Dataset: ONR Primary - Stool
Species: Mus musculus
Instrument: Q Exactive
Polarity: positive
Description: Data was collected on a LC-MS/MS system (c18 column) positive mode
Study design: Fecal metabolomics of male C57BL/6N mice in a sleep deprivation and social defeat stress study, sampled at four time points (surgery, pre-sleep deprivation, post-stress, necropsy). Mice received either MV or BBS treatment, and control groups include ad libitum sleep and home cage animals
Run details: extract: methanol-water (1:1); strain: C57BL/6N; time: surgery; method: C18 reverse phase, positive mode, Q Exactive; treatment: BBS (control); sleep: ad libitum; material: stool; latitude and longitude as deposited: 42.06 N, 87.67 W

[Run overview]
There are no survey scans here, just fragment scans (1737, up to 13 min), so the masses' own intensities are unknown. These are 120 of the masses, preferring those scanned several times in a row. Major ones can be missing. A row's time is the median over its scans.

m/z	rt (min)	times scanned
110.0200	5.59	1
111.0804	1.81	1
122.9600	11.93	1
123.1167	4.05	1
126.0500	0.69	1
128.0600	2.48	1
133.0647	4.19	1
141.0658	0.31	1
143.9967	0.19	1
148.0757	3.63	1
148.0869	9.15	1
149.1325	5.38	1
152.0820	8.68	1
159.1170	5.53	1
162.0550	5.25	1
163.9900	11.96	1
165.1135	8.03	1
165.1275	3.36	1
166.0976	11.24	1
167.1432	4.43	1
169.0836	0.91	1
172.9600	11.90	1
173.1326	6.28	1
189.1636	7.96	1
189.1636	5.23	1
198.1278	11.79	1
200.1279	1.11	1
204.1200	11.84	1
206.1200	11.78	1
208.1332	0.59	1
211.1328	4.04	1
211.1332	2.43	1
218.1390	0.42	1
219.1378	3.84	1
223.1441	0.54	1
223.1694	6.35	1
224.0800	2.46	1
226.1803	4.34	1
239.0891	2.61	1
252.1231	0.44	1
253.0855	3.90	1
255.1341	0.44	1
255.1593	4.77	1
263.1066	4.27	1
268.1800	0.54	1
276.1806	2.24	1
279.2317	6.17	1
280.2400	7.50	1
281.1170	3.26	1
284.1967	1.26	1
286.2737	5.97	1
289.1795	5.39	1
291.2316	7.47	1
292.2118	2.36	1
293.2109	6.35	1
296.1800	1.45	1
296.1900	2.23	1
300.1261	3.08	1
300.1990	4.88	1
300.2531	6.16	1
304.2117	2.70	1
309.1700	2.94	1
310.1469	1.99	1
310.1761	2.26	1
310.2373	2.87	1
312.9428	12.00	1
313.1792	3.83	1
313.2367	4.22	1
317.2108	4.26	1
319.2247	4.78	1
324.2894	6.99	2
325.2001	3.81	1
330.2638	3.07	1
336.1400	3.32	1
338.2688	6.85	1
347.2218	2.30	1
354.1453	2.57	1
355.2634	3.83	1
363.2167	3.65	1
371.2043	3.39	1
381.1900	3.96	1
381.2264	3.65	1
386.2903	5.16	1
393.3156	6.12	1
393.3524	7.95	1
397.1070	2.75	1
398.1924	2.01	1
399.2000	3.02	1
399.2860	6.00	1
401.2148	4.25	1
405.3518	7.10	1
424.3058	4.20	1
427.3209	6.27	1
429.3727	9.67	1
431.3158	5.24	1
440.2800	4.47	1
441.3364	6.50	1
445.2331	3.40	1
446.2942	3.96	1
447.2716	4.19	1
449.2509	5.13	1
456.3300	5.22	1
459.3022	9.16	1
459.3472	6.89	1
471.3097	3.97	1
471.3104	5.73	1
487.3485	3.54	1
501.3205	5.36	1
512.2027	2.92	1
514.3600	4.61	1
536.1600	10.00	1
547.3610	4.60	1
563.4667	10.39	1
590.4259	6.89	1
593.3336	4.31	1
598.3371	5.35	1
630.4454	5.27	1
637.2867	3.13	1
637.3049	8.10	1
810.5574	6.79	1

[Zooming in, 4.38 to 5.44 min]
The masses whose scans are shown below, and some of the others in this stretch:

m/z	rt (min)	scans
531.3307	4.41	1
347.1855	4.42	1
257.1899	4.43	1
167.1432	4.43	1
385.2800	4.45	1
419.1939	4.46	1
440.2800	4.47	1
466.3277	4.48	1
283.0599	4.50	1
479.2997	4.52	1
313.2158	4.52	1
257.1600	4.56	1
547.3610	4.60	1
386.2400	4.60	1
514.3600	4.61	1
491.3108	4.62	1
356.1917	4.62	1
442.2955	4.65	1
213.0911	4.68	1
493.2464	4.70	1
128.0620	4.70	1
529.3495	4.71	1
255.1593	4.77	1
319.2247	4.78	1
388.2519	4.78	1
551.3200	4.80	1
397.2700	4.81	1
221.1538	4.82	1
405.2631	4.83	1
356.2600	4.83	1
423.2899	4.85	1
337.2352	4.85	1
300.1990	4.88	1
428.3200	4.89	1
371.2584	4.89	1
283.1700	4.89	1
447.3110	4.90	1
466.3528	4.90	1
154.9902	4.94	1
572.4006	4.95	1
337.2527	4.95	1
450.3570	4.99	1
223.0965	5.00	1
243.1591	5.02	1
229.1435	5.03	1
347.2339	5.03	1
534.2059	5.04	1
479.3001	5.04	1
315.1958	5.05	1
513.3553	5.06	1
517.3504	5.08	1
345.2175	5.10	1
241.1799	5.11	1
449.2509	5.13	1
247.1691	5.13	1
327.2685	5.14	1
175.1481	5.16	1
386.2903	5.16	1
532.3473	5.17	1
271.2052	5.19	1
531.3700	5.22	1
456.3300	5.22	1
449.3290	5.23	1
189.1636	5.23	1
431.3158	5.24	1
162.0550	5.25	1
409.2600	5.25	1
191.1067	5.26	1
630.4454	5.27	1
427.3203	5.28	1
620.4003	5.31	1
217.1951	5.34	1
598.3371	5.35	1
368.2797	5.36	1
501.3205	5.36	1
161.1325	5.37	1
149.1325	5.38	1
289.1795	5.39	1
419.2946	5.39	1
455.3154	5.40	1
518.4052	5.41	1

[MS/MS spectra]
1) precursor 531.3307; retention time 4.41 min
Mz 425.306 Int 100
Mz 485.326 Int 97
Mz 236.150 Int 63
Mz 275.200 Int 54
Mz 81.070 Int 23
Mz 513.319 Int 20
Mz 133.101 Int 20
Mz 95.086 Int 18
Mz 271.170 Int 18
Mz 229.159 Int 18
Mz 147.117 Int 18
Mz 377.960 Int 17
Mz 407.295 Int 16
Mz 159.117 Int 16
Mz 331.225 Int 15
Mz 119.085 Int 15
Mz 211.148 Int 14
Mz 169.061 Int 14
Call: Best ion formula, uncertain: C31H47O7+.
Peak assignments: 81.070 C6H9+ | 95.086 C7H11+ | 119.085 C9H11+ | 133.101 C10H13+ | 147.117 C11H15+ | 159.117 C12H15+ | 211.148 C16H19+ | 229.159 C16H21O+ | 271.170 C18H23O2+ | 275.200 C18H27O2+ | 407.295 C28H39O2+ | 425.306 C28H41O3+ | 485.326 C30H45O5+ loss of CH2O2

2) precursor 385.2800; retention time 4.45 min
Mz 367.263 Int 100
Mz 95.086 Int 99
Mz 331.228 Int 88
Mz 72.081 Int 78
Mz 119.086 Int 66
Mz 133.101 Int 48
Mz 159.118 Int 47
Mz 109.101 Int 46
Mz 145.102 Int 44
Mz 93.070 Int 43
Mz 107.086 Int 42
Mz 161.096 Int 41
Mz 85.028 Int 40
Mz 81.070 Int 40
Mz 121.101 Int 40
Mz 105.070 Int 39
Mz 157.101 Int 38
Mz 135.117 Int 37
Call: Low-mass fragments fit 157.101 C12H13+, 145.102 C11H13+, 135.117 C10H15+, 133.101 C10H13+, 121.101 C9H13+, 119.086 C9H11+, 109.101 C8H13+, 107.086 C8H11+, 105.070 C8H9+, 95.086 C7H11+, 93.070 C7H9+, 85.028 C4H5O2+, 81.070 C6H9+, 72.081 C4H10N+. Formula: undetermined. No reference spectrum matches.

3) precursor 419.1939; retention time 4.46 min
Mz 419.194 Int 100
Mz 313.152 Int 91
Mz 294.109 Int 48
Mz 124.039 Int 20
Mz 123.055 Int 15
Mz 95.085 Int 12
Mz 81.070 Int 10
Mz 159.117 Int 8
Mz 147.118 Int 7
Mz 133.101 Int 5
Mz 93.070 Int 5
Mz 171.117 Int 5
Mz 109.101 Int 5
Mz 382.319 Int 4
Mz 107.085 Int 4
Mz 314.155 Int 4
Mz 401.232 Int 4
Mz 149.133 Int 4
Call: Low-mass fragments fit 171.117 C13H15+, 159.117 C12H15+, 133.101 C10H13+, 124.039 C6H6NO2+, 123.055 C6H7N2O+, 109.101 C8H13+, 95.085 C7H11+, 93.070 C7H9+, 81.070 C6H9+. Formula: undetermined. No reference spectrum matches.

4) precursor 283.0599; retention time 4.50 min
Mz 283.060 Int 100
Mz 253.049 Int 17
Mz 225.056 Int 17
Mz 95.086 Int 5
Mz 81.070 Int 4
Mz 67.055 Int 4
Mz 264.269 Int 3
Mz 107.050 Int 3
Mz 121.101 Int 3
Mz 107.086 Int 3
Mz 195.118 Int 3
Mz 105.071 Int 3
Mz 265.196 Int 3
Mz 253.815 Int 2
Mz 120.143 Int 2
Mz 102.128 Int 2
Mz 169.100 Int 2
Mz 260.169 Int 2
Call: [M+H]+ of C16H10O5; a weak lead is Pseudobaptigenin, O=c1c(-c2ccc3c(c2)OCO3)coc2cc(O)ccc12 or something close to it.

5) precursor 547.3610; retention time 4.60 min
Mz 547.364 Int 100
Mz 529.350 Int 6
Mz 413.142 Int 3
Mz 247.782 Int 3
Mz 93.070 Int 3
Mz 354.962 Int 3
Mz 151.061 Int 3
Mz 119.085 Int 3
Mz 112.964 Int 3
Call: Best ion formula, uncertain: C30H52NaO7+.

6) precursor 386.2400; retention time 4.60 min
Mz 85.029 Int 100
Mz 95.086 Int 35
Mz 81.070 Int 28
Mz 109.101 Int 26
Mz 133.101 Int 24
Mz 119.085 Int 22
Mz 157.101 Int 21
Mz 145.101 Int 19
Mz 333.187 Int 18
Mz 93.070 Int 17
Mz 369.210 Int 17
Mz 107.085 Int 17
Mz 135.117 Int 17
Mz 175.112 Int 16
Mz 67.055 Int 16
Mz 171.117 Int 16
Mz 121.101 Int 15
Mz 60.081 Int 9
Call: Low-mass fragments fit 171.117 C13H15+, 157.101 C12H13+, 145.101 C11H13+, 135.117 C10H15+, 133.101 C10H13+, 121.101 C9H13+, 119.085 C9H11+, 109.101 C8H13+, 107.085 C8H11+, 95.086 C7H11+, 93.070 C7H9+, 85.029 C4H5O2+, 81.070 C6H9+, 67.055 C5H7+, 60.081 C3H10N+. Commonly read as 85.029 (the acylcarnitine marker), though other structures fit. Formula: undetermined. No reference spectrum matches.

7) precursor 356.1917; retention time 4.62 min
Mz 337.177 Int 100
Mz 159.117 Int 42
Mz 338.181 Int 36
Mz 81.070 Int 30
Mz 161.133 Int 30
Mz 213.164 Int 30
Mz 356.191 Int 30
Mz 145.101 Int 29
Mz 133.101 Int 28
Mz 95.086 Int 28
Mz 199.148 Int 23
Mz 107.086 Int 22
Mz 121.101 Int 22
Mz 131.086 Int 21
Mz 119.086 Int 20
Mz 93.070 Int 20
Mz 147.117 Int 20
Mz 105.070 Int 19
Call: Low-mass fragments fit 147.117 C11H15+, 145.101 C11H13+, 133.101 C10H13+, 131.086 C10H11+, 121.101 C9H13+, 119.086 C9H11+, 107.086 C8H11+, 105.070 C8H9+, 95.086 C7H11+, 93.070 C7H9+, 81.070 C6H9+. Formula: undetermined. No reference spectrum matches.

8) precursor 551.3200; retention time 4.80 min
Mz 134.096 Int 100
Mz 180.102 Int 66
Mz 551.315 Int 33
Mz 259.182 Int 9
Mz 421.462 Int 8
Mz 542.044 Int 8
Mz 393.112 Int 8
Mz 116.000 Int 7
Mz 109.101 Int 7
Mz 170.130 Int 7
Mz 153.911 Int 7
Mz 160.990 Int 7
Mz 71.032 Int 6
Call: Low-mass fragments fit 134.096 C9H12N+, 109.101 C8H13+. Formula: undetermined. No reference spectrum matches.

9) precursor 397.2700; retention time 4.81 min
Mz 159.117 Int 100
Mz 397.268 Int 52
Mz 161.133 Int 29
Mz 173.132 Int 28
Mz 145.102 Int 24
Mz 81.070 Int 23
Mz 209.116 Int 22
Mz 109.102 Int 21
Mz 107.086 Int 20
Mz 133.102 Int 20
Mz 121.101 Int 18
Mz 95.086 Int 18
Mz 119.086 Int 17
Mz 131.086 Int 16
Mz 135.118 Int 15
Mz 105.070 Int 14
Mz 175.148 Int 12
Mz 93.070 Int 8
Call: Low-mass fragments fit 173.132 C13H17+, 161.133 C12H17+, 159.117 C12H15+, 145.102 C11H13+, 133.102 C10H13+, 131.086 C10H11+, 121.101 C9H13+, 119.086 C9H11+, 109.102 C8H13+, 107.086 C8H11+, 105.070 C8H9+, 95.086 C7H11+, 93.070 C7H9+, 81.070 C6H9+. Formula candidates: C21H37N2O5+ 0.45; C19H42O6P+ 0.09. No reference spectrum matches.

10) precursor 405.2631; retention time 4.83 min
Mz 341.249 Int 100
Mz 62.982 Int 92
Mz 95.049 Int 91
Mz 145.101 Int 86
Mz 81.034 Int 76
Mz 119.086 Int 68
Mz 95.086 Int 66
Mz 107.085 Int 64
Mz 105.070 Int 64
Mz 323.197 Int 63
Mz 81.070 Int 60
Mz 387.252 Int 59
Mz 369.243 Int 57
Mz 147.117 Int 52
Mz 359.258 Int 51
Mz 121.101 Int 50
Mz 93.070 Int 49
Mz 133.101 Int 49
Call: Best ion formula, uncertain: C24H37O5+.
Peak assignments: 81.034 C5H5O+ | 81.070 C6H9+ | 93.070 C7H9+ | 95.049 C6H7O+ | 95.086 C7H11+ | 105.070 C8H9+ | 107.085 C8H11+ | 119.086 C9H11+ | 121.101 C9H13+ | 133.101 C10H13+ | 145.101 C11H13+ | 147.117 C11H15+ | 341.249 C23H33O2+ loss of CH2O2 + H2O | 359.258 C23H35O3+ loss of CH2O2 | 369.243 C24H33O3+ loss of 2 H2O | 387.252 C24H35O4+ loss of H2O

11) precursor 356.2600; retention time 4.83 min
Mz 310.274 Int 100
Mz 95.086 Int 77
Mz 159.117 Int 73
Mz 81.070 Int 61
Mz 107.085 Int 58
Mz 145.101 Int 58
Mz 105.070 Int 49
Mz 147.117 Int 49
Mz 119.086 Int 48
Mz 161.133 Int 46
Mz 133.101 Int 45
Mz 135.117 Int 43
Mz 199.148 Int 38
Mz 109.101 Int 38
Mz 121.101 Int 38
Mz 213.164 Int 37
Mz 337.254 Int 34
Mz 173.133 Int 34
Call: Low-mass fragments fit 173.133 C13H17+, 161.133 C12H17+, 159.117 C12H15+, 147.117 C11H15+, 145.101 C11H13+, 135.117 C10H15+, 133.101 C10H13+, 121.101 C9H13+, 119.086 C9H11+, 109.101 C8H13+, 107.085 C8H11+, 105.070 C8H9+, 95.086 C7H11+, 81.070 C6H9+. Formula: undetermined. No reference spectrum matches.

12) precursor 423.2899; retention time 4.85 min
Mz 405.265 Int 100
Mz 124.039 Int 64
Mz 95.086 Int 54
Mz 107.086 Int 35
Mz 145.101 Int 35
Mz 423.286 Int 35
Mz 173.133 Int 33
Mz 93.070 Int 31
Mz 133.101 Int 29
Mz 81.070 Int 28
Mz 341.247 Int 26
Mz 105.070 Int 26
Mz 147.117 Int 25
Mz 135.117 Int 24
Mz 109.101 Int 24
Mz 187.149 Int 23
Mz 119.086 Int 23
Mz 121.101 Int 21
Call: The ion is C28H39O3+.
Peak assignments: 81.070 C6H9+ | 93.070 C7H9+ | 95.086 C7H11+ | 105.070 C8H9+ | 107.086 C8H11+ | 109.101 C8H13+ | 119.086 C9H11+ | 121.101 C9H13+ | 133.101 C10H13+ | 135.117 C10H15+ | 145.101 C11H13+ | 147.117 C11H15+ | 173.133 C13H17+ | 187.149 C14H19+ | 341.247 C23H33O2+ loss of C5H6O | 423.286 precursor

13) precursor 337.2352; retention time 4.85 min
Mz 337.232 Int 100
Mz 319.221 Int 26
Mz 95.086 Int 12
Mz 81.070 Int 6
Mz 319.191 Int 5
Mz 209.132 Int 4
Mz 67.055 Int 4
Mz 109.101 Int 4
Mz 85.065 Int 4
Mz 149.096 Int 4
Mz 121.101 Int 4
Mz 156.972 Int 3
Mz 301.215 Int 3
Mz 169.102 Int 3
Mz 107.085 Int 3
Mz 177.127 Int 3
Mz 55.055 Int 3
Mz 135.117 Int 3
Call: Losses from the precursor: 2 H2O to 301.215. Low-mass fragments fit 135.117 C10H15+, 121.101 C9H13+, 109.101 C8H13+, 107.085 C8H11+, 95.086 C7H11+, 85.065 C5H9O+, 81.070 C6H9+, 67.055 C5H7+, 55.055 C4H7+. Formula: undetermined. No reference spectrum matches.

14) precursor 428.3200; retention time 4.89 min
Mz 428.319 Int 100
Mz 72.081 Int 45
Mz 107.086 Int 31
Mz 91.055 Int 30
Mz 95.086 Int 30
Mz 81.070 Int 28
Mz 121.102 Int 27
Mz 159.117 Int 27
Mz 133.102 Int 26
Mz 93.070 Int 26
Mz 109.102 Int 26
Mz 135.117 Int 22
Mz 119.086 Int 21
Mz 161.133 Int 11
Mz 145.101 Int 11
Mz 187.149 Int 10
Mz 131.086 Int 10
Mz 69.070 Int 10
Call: Low-mass fragments fit 161.133 C12H17+, 159.117 C12H15+, 145.101 C11H13+, 135.117 C10H15+, 133.102 C10H13+, 131.086 C10H11+, 121.102 C9H13+, 119.086 C9H11+, 109.102 C8H13+, 107.086 C8H11+, 95.086 C7H11+, 93.070 C7H9+, 91.055 C7H7+, 81.070 C6H9+, 72.081 C4H10N+, 69.070 C5H9+. Commonly read as 91.055 (benzyl or tropylium), though other structures fit. Formula candidates: C24H46NO3S+ 0.44. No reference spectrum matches.

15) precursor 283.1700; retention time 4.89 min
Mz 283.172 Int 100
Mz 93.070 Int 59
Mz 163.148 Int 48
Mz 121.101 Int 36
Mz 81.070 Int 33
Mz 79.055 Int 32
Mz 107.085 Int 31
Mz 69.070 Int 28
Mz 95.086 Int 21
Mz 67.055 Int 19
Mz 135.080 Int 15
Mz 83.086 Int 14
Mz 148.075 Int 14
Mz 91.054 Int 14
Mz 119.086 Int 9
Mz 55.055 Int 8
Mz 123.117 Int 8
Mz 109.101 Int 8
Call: Low-mass fragments fit 163.148 C12H19+, 123.117 C9H15+, 121.101 C9H13+, 119.086 C9H11+, 109.101 C8H13+, 107.085 C8H11+, 95.086 C7H11+, 93.070 C7H9+, 91.054 C7H7+, 83.086 C6H11+, 81.070 C6H9+, 79.055 C6H7+, 69.070 C5H9+, 67.055 C5H7+, 55.055 C4H7+. Commonly read as 91.054 (benzyl or tropylium), though other structures fit. Formula candidates: C19H23O2+ 0.48. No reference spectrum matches. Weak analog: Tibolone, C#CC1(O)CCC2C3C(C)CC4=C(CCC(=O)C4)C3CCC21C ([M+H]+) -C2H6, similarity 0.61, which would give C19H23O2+.

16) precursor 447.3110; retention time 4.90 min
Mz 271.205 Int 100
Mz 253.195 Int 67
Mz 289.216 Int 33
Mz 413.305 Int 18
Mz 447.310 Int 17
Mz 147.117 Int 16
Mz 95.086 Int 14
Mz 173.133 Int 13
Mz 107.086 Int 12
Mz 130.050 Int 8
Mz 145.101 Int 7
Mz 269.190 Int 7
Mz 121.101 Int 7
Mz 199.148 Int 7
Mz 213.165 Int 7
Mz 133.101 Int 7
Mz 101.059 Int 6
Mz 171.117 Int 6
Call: Ion C27H43O5+, likely [M+H]+ of C27H42O5; structure open. Class: Steroids and steroid derivatives.
Peak assignments: 95.086 C7H11+ | 101.059 C5H9O2+ | 107.086 C8H11+ | 121.101 C9H13+ | 133.101 C10H13+ | 145.101 C11H13+ | 147.117 C11H15+ | 171.117 C13H15+ | 173.133 C13H17+ | 199.148 C15H19+ | 253.195 C19H25+ | 269.190 C19H25O+ | 271.205 C19H27O+ | 289.216 C19H29O2+ | 447.310 precursor

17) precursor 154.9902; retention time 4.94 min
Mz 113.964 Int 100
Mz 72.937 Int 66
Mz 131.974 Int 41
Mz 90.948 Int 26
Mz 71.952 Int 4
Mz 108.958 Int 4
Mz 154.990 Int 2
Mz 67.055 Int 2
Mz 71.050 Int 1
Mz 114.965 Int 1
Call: Reads as inorganic or metal-containing ion.

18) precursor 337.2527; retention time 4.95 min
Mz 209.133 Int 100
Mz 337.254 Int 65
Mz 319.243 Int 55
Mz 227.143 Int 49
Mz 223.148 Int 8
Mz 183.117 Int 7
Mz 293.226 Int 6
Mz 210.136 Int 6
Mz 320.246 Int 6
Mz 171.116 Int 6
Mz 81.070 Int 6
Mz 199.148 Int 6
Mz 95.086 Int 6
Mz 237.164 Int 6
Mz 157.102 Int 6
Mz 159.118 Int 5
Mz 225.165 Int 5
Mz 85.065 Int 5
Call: Best ion formula, uncertain: C24H33O+.
Peak assignments: 81.070 C6H9+ | 85.065 C5H9O+ | 95.086 C7H11+ | 157.102 C12H13+ | 159.118 C12H15+ | 171.116 C13H15+ | 183.117 C14H15+ | 199.148 C15H19+ | 209.133 C16H17+ | 223.148 C17H19+ | 227.143 C16H19O+ | 237.164 C18H21+ | 293.226 C22H29+ loss of C2H4O | 319.243 C24H31+ loss of H2O | 337.254 precursor

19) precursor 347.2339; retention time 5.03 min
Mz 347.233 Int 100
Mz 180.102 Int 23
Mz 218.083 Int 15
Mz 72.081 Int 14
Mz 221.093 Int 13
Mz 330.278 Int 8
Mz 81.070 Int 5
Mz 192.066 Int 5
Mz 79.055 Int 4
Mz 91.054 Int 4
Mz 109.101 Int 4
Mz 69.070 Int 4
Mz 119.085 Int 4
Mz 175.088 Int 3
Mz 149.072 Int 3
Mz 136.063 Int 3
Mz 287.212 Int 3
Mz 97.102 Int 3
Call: Losses from the precursor: C2H4O2 to 287.212. Low-mass fragments fit 119.085 C9H11+, 109.101 C8H13+, 97.102 C7H13+, 91.054 C7H7+, 81.070 C6H9+, 79.055 C6H7+, 72.081 C4H10N+, 69.070 C5H9+. Commonly read as 91.054 (benzyl or tropylium), though other structures fit. Formula: undetermined. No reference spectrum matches.

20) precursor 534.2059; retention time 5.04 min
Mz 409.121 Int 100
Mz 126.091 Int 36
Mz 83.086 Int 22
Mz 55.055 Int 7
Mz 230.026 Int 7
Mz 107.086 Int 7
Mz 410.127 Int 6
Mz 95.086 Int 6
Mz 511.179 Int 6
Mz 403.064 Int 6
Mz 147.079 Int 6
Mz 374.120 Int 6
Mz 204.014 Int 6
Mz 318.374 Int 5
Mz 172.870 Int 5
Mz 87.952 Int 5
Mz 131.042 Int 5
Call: Low-mass fragments fit 126.091 C7H12NO+, 107.086 C8H11+, 95.086 C7H11+, 83.086 C6H11+, 55.055 C4H7+. Formula: undetermined. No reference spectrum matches.

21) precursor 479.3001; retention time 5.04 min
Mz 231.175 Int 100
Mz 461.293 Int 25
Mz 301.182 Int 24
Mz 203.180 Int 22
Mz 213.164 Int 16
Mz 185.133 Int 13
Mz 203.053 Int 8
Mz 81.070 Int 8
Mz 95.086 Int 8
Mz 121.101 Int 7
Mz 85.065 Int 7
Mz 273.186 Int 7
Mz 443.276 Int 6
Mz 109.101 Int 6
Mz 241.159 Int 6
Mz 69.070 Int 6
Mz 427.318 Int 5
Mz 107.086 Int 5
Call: Best ion formula, uncertain: C27H43O7+.
Peak assignments: 69.070 C5H9+ | 81.070 C6H9+ | 85.065 C5H9O+ | 95.086 C7H11+ | 107.086 C8H11+ | 109.101 C8H13+ | 121.101 C9H13+ | 185.133 C14H17+ | 203.180 C15H23+ | 213.164 C16H21+ | 231.175 C16H23O+ | 241.159 C17H21O+ | 273.186 C18H25O2+

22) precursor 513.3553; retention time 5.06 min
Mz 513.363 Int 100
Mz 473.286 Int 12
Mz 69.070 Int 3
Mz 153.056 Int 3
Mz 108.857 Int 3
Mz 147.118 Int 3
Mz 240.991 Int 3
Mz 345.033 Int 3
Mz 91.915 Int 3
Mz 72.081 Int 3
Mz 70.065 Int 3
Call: Low-mass fragments fit 72.081 C4H10N+, 70.065 C4H8N+, 69.070 C5H9+. Commonly read as 70.065 (proline immonium), though other structures fit. Formula: undetermined. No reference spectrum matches.

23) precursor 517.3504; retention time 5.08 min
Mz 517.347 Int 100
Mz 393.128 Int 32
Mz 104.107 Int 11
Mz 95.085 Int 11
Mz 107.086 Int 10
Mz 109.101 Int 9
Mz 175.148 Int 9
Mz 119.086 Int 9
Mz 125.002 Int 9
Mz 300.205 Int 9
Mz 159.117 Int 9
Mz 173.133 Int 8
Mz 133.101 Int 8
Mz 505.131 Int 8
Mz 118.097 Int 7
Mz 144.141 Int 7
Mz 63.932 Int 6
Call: Low-mass fragments fit 159.117 C12H15+, 133.101 C10H13+, 119.086 C9H11+, 109.101 C8H13+, 107.086 C8H11+, 104.107 C5H14NO+, 95.085 C7H11+. Commonly read as 104.107 (choline), though other structures fit. Formula: undetermined. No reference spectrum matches.

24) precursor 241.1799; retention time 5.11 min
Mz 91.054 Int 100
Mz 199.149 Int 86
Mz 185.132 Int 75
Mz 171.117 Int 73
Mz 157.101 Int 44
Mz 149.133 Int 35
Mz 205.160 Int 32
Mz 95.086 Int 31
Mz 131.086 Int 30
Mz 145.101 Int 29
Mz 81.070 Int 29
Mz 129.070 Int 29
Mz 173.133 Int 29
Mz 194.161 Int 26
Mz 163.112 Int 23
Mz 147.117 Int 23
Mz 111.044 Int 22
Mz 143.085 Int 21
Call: Best ion formula, uncertain: C14H25O3+.
Peak assignments: 81.070 C6H9+ | 91.054 C7H7+ | 95.086 C7H11+ | 111.044 C6H7O2+ | 129.070 C10H9+ | 131.086 C10H11+ | 143.085 C11H11+ | 145.101 C11H13+ | 147.117 C11H15+ | 149.133 C11H17+ loss of C3H8O3 | 157.101 C12H13+ | 163.112 C11H15O+ | 171.117 C13H15+ | 173.133 C13H17+

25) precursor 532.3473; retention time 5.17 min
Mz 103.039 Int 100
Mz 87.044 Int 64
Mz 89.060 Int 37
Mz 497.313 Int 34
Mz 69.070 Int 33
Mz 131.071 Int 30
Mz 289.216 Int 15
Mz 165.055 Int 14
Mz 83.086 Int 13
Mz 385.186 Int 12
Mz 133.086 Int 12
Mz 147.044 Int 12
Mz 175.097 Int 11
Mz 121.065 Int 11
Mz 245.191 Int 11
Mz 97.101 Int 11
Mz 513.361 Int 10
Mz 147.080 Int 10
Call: Ion C27H50NO9+, likely [M+NH4]+ of C27H46O9; structure open.
Peak assignments: 69.070 C5H9+ | 83.086 C6H11+ | 87.044 C4H7O2+ | 89.060 C4H9O2+ | 97.101 C7H13+ | 103.039 C4H7O3+ | 121.065 C8H9O+ | 131.071 C6H11O3+ | 133.086 C6H13O3+ | 147.044 C9H7O2+ | 147.080 C10H11O+ | 165.055 C9H9O3+ | 175.097 C8H15O4+ | 289.216 C19H29O2+ | 497.313 C27H45O8+ loss of H2O + NH3

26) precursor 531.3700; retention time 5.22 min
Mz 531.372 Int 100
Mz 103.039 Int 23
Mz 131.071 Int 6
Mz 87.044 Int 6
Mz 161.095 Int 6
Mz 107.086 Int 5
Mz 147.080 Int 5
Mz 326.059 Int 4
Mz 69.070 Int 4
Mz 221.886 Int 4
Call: Low-mass fragments fit 131.071 C6H11O3+, 107.086 C8H11+, 103.039 C4H7O3+, 87.044 C4H7O2+, 69.070 C5H9+. Formula: undetermined. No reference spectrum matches.

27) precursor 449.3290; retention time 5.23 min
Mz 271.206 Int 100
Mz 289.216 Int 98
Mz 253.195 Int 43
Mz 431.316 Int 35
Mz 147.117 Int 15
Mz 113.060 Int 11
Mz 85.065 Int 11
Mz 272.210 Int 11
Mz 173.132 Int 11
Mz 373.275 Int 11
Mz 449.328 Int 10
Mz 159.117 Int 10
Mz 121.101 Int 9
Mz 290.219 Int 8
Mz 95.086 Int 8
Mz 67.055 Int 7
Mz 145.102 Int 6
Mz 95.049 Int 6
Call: Low-mass fragments fit 173.132 C13H17+, 159.117 C12H15+, 147.117 C11H15+, 145.102 C11H13+, 121.101 C9H13+, 113.060 C6H9O2+, 95.086 C7H11+, 95.049 C6H7O+, 85.065 C5H9O+, 67.055 C5H7+. Formula candidates: C28H41N4O+ 0.29. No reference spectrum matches.

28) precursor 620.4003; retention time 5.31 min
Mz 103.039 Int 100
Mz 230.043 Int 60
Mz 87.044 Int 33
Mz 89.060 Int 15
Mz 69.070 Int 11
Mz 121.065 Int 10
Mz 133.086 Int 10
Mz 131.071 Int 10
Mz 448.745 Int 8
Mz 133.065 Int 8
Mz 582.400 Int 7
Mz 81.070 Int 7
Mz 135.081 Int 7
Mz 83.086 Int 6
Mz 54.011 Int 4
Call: Best ion formula, uncertain: C31H58NO11+.
Possible structures for C31H54O11 [M+NH4]+ (probability): O=C(O)COCCOCCOCCOCCOCCOCCOCCOc1ccc(CCCCCCCCCO)cc1 (in silico): 15% | not listed: 85%
Peak assignments: 69.070 C5H9+ | 81.070 C6H9+ | 83.086 C6H11+ | 87.044 C4H7O2+ | 89.060 C4H9O2+ | 103.039 C4H7O3+ | 121.065 C8H9O+ | 131.071 C6H11O3+ | 133.065 C9H9O+ | 133.086 C6H13O3+ | 135.081 C9H11O+ | 230.043 C9H10O7+•

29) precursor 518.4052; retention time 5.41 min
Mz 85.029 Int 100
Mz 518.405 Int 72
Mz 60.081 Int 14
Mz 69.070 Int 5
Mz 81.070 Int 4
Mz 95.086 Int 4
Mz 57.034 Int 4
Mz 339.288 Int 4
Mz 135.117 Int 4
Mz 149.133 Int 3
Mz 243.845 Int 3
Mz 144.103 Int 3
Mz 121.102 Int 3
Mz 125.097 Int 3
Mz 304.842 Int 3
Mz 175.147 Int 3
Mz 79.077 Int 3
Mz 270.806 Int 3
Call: Formula candidates: C28H56NO7+ 0.74. Assuming C28H56NO7+: fragments: 95.086 C7H11+, 85.029 C4H5O2+, 81.070 C6H9+, 69.070 C5H9+, 57.034 C3H5O+. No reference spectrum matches.

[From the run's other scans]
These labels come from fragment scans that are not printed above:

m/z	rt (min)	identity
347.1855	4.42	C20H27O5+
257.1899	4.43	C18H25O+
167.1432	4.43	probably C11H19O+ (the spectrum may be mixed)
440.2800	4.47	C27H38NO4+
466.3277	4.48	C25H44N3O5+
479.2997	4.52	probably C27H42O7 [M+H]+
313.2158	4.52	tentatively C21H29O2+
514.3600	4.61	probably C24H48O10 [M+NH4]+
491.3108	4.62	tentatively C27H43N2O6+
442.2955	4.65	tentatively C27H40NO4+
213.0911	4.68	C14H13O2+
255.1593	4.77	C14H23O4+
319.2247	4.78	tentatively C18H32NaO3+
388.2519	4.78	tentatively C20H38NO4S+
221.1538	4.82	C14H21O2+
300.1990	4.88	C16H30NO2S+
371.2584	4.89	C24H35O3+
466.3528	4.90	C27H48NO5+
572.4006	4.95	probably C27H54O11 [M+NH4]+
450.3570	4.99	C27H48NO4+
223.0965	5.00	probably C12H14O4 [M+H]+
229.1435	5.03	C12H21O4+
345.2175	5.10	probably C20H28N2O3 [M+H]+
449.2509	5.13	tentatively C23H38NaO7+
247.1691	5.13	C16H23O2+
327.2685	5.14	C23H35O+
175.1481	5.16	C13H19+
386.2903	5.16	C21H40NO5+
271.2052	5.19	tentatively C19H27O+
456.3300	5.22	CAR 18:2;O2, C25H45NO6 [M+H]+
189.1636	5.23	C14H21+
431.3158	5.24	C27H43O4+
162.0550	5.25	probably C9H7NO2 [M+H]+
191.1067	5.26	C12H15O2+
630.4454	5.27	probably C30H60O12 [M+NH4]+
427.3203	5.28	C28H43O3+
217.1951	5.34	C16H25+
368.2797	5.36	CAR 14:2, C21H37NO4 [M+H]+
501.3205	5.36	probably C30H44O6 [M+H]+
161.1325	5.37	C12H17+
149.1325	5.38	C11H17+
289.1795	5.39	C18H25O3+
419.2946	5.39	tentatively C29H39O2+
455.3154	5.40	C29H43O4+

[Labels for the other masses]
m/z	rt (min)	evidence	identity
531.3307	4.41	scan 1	tentatively C31H47O7+
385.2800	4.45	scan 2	unlabelled
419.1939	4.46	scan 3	unlabelled
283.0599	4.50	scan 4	tentatively Pseudobaptigenin or an isomer, C16H10O5 [M+H]+
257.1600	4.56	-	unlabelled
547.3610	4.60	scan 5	tentatively C30H52NaO7+
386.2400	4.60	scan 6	unlabelled
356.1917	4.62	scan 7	unlabelled
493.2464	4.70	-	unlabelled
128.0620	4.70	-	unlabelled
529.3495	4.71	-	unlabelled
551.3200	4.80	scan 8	unlabelled
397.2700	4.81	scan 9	unlabelled
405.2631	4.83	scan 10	tentatively C24H37O5+
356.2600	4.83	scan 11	unlabelled
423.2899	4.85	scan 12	C28H39O3+
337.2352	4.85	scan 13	unlabelled
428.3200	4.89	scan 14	unlabelled
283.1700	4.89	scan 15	unlabelled
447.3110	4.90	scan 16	probably C27H42O5 [M+H]+
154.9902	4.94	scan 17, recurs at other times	probably an inorganic or metal-containing ion (perhaps background, or a peak's tail)
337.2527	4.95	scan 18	tentatively C24H33O+
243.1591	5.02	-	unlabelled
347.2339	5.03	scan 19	unlabelled
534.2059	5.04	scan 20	unlabelled
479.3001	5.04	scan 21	tentatively C27H43O7+
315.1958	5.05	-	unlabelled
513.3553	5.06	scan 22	unlabelled
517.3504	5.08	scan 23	unlabelled
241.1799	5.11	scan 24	tentatively C14H25O3+
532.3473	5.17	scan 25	probably C27H46O9 [M+NH4]+
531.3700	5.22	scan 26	unlabelled
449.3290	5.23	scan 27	unlabelled
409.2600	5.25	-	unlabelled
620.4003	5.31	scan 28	tentatively C31H58NO11+
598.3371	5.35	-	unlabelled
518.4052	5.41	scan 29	unlabelled